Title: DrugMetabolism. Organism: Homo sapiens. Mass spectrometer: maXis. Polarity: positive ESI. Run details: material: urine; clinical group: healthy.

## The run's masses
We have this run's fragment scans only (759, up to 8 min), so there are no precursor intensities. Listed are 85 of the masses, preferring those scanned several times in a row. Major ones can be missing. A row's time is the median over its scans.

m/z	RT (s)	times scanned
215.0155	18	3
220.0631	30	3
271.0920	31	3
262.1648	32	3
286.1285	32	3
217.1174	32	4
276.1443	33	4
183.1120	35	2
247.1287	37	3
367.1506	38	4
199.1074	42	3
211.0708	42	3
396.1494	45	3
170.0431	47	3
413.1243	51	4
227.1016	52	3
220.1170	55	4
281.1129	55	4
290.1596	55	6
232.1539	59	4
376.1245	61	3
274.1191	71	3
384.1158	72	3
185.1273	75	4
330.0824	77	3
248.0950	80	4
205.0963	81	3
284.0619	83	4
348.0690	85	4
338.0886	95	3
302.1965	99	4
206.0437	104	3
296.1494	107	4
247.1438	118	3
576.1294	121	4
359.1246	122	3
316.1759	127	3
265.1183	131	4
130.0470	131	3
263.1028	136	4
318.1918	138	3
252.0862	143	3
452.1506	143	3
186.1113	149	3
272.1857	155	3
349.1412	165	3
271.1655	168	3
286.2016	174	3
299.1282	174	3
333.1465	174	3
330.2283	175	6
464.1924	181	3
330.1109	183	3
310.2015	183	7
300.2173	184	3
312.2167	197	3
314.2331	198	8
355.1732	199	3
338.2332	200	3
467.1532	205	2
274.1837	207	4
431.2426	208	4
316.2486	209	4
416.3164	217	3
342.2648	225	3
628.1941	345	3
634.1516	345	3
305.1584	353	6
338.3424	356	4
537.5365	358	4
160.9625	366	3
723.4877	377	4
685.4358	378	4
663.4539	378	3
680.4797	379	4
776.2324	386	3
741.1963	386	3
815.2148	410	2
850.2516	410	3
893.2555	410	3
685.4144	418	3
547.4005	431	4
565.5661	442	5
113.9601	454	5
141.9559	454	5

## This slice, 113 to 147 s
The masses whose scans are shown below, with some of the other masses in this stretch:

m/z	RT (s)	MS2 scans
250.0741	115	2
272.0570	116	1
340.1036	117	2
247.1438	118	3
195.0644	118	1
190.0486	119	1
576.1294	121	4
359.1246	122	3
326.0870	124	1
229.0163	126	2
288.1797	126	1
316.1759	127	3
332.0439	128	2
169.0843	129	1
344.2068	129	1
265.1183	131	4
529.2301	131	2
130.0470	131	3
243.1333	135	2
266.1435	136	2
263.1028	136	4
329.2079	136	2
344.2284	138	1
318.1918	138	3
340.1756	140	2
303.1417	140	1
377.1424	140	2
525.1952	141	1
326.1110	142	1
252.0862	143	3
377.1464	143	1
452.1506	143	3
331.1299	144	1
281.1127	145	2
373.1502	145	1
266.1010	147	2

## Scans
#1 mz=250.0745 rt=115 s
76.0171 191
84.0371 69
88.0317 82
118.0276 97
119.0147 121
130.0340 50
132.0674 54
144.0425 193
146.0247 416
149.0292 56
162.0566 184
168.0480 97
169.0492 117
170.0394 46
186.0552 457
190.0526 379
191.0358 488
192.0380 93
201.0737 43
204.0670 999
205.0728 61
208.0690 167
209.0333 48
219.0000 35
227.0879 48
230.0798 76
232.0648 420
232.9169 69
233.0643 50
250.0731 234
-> Ion C9H16NO5S+, likely [M+H]+ of C9H15NO5S; structure open. Estimated probability 0.95. Likely class: Carboxylic acids and derivatives.
Chance of each structure for C9H15NO5S [M+H]+: CC(=O)NC(CSCC(C)C(=O)O)C(=O)O 0.32 | CC(=O)NC(CSCCCC(=O)O)C(=O)O (in silico) 0.07 | 3-[(2R)-2-acetamido-2-carboxyethyl]sulfanylbutanoic acid, CC(=O)NC(CSC(C)CC(=O)O)C(=O)O 0.03 | not listed 0.58
Peak assignments: 118.0276 C7H4NO+ | 119.0147 C4H7O2S+ (loss of C5H9NO3) | 144.0425 C9H6NO+ | 162.0566 C6H12NO2S+ (loss of C3H4O3) | 168.0480 C8H10NOS+ | 169.0492 C8H9O4+ | 190.0526 C7H12NO3S+ (loss of C2H4O2) | 191.0358 C7H11O4S+ (loss of C2H5NO) | 201.0737 C9H13O5+ (loss of H3NS) | 204.0670 C8H14NO3S+ (loss of CH2O2) | 232.0648 C9H14NO4S+ (loss of H2O) | 250.0731 C9H16NO5S+ (precursor)

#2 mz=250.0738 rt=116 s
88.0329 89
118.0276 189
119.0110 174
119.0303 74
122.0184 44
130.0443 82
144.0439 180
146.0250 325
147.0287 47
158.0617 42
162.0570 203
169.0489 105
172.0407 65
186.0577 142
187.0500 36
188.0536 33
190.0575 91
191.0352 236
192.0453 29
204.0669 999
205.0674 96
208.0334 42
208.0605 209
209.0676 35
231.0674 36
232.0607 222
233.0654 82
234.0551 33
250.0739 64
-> Ion C9H16NO5S+, likely [M+H]+ of C9H15NO5S; structure open. Estimated probability 0.97. Likely class: Carboxylic acids and derivatives.
Chance of each structure for C9H15NO5S [M+H]+: CC(=O)NC(CSCC(C)C(=O)O)C(=O)O 0.32 | CC(=O)NC(CSCCCC(=O)O)C(=O)O (in silico) 0.07 | 3-[(2R)-2-acetamido-2-carboxyethyl]sulfanylbutanoic acid, CC(=O)NC(CSC(C)CC(=O)O)C(=O)O 0.03 | not listed 0.58
Peak assignments: 118.0276 C7H4NO+ | 144.0439 C9H6NO+ | 146.0250 C5H8NO2S+ (loss of C4H8O3) | 158.0617 C7H12NOS+ (loss of C2H4O4) | 162.0570 C6H12NO2S+ (loss of C3H4O3) | 169.0489 C8H9O4+ | 172.0407 C7H10NO2S+ (loss of C2H6O3) | 186.0577 C8H12NO2S+ (loss of CH2O2 + H2O) | 191.0352 C7H11O4S+ (loss of C2H5NO) | 204.0669 C8H14NO3S+ (loss of CH2O2) | 232.0607 C9H14NO4S+ (loss of H2O) | 250.0739 C9H16NO5S+ (precursor)

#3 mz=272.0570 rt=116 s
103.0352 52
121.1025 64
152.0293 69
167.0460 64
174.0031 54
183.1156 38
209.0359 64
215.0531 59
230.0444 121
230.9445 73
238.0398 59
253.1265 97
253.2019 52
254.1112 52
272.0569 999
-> Comes out with scan 1, and the two masses fit one molecule, C9H15NO5S, as [M+H]+ there and [M+Na]+ here. That would make the ion C9H15NNaO5S+.

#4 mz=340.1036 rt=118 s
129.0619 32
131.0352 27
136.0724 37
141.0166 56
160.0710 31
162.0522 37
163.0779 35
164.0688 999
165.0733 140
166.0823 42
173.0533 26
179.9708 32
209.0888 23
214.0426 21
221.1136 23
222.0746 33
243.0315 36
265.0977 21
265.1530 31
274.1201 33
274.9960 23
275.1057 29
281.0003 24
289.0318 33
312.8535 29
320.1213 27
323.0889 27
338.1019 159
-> Ion C15H18NO8+, likely [M+H]+ of C15H17NO8; structure open. Estimated probability 0.92. Likely class: Organooxygen compounds.
Peak assignments: 141.0166 C6H5O4+ (loss of C9H13NO4) | 164.0688 C9H10NO2+ (loss of C6H8O6)

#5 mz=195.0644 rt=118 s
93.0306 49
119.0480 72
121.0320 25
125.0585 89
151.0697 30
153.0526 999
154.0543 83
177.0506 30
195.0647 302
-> Vanillin acetate, C10H10O4, [M+H]+, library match (level 2). SMILES COc1cc(C=O)ccc1OC(C)=O. (Benzenoids / Phenol esters).
Peak assignments: 125.0585 C7H9O2+ (loss of C3H2O2) | 153.0526 C8H9O3+ (loss of C2H2O) | 195.0647 C10H11O4+ (precursor)

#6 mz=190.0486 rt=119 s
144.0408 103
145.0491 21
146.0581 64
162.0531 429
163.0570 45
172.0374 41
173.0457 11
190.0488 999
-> Ion C10H8NO3+, likely [M+H]+ of C10H7NO3; structure open. Estimated probability 0.98. Likely class: Quinolines and derivatives.
Peak assignments: 146.0581 C9H8NO+ (loss of CO2) | 162.0531 C9H8NO2+ (loss of CO) | 172.0374 C10H6NO2+ (loss of H2O) | 190.0488 C10H8NO3+ (precursor)

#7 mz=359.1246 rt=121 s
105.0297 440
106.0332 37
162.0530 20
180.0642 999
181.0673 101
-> Composition C18H19N2O6+; not identified further. Estimated probability 0.99. Likely class: Benzene and substituted derivatives.
Peak assignments: 105.0297 C2H5N2O3+ | 180.0642 C9H10NO3+ (loss of C9H9NO3)

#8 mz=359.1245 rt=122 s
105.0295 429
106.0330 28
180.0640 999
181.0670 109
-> Composition C18H19N2O6+; not identified further. Estimated probability 0.99. Likely class: Benzene and substituted derivatives.
Peak assignments: 105.0295 C2H5N2O3+ | 180.0640 C9H10NO3+ (loss of C9H9NO3)

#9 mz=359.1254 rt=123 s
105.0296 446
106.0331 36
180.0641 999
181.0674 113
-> Composition C18H19N2O6+; not identified further. Estimated probability 0.99. Likely class: Benzene and substituted derivatives.
Peak assignments: 105.0296 C2H5N2O3+ | 180.0641 C9H10NO3+ (loss of C9H9NO3)

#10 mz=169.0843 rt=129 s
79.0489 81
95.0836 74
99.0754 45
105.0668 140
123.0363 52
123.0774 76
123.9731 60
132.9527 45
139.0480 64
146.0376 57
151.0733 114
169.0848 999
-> Tentative composition C9H13O3+. This ion alone may not settle the call.

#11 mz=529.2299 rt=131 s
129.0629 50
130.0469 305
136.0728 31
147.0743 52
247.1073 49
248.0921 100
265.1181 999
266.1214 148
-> Composition C26H33N4O8+; not identified further. Estimated probability 0.99. Likely class: Carboxylic acids and derivatives.
Peak assignments: 147.0743 C5H11N2O3+ | 247.1073 C13H15N2O3+ | 248.0921 C13H14NO4+ | 265.1181 C13H17N2O4+

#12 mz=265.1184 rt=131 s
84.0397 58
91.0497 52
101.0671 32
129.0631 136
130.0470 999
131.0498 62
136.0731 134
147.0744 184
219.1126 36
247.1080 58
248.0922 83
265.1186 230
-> Level 2: Phenylacetylglutamine | C13H16N2O4 | [M+H]+ | c1(CC(=O)NC(CCC(N)=O)C(=O)O)ccccc1.
Peak assignments: 91.0497 C2H7N2O2+ (loss of C11H10O2) | 147.0744 C5H11N2O3+ from *NC(CCC(N)=O)C(=O)O | 219.1126 C12H15N2O2+ (loss of CH2O2) | 247.1080 C13H15N2O3+ (loss of H2O) | 248.0922 C13H14NO4+ (loss of NH3) | 265.1186 C13H17N2O4+ (precursor)

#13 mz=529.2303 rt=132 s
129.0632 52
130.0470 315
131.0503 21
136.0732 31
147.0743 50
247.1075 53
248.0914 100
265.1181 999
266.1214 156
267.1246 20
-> Comes out with scan 12, and together they fit one molecule, C13H16N2O4, as [M+H]+ there and [2M+H]+ here. The ion is then C26H33N4O8+.
Peak assignments: 147.0743 C5H11N2O3+ | 247.1075 C13H15N2O3+ | 248.0914 C13H14NO4+ | 265.1181 C13H17N2O4+

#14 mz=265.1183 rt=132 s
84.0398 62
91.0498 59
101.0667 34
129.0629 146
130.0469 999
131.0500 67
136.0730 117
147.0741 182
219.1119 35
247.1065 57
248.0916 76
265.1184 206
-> [M+H]+, C13H16N2O4, c1cccc(CC(=O)NC(CCC(N)=O)C(=O)O)c1, Phenylacetylglutamine [level 2]. (Organic acids and derivatives > Carboxylic acids and derivatives).
Peak assignments: 91.0498 C2H7N2O2+ (loss of C11H10O2) | 147.0741 C5H11N2O3+ from *NC(CCC(N)=O)C(=O)O | 219.1119 C12H15N2O2+ (loss of CH2O2) | 247.1065 C13H15N2O3+ (loss of H2O) | 248.0916 C13H14NO4+ (loss of NH3) | 265.1184 C13H17N2O4+ (precursor)

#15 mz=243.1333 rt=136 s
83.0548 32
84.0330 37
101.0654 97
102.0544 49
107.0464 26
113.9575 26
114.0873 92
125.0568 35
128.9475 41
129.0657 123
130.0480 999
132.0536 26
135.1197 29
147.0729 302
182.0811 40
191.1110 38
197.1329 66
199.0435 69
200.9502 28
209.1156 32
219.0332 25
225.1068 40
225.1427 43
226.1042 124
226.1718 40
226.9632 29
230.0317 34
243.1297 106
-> Ion C11H19N2O4+, likely [M+H]+ of C11H18N2O4; structure open. Estimated probability 0.92. Likely class: Carboxylic acids and derivatives.
Peak assignments: 102.0544 C4H8NO2+ (loss of C7H11NO2) | 129.0657 C5H9N2O2+ (loss of C6H10O2) | 130.0480 C5H8NO3+ (loss of C6H11NO) | 226.1042 C11H16NO4+ (loss of NH3)

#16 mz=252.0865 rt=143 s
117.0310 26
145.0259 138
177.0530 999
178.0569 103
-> Composition C12H14NO5+; not identified further. Estimated probability 0.99.
Peak assignments: 177.0530 C10H9O3+ (loss of C2H5NO2)

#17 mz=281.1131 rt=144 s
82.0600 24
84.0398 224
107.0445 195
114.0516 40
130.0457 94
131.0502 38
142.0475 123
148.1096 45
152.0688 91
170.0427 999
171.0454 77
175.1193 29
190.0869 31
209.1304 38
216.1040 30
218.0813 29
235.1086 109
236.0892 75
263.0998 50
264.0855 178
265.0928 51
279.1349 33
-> Ion C13H17N2O5+, likely [M+H]+ of C13H16N2O5; structure open. Estimated probability 0.92. Likely class: Carboxylic acids and derivatives.
Chance of each structure for C13H16N2O5 [M+H]+: 5-amino-5-oxo-2-[(2-phenoxyacetyl)amino]pentanoic acid, NC(=O)CCC(NC(=O)COc1ccccc1)C(=O)O (in silico) 0.22 | not listed 0.78
Peak assignments: 107.0445 C2H7N2O3+ (loss of C11H10O2) | 152.0688 C8H10NO2+ (loss of C5H7NO3) | 170.0427 C7H8NO4+ (loss of C6H9NO) | 235.1086 C12H15N2O3+ (loss of CH2O2) | 236.0892 C12H14NO4+ (loss of CH3NO) | 263.0998 C13H15N2O4+ (loss of H2O) | 264.0855 C13H14NO5+ (loss of NH3)

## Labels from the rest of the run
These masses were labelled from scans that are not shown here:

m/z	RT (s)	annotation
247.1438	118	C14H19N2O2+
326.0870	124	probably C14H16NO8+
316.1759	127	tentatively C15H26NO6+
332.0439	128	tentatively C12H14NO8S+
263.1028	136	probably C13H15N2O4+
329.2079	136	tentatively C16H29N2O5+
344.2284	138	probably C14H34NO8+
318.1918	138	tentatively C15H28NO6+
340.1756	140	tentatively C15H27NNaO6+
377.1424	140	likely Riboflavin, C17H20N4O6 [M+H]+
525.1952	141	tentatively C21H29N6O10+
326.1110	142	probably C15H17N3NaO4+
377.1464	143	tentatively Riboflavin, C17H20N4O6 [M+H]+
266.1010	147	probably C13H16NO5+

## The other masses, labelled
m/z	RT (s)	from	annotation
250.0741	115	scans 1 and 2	probably C9H15NO5S [M+H]+
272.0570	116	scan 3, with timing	probably [M+Na]+ of the molecule that gives 250.0741 (C9H15NO5S)
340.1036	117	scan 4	probably C15H17NO8 [M+H]+
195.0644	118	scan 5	putatively Vanillin acetate, C10H10O4 [M+H]+
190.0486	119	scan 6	probably C10H7NO3 [M+H]+
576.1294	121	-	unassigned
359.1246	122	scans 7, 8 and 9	C18H19N2O6+
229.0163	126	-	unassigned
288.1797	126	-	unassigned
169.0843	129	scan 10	tentatively C9H13O3+
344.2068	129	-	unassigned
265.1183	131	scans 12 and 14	putatively Phenylacetylglutamine, C13H16N2O4 [M+H]+
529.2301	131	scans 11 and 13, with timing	probably [2M+H]+ of the molecule that gives 265.1183 (putatively Phenylacetylglutamine)
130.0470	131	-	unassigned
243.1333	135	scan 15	probably C11H18N2O4 [M+H]+
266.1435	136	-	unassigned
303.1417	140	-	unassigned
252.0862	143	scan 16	C12H14NO5+
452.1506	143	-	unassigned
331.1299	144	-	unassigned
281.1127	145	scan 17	probably C13H16N2O5 [M+H]+
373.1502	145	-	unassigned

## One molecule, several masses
- At 115 s, 2 masses probably come from one molecule, C9H15NO5S: 250.0741 [M+H]+ and 272.0570 [M+Na]+.
- At 131 s, 2 masses probably come from one molecule, putatively Phenylacetylglutamine (C13H16N2O4): 265.1183 [M+H]+ and 529.2301 [2M+H]+.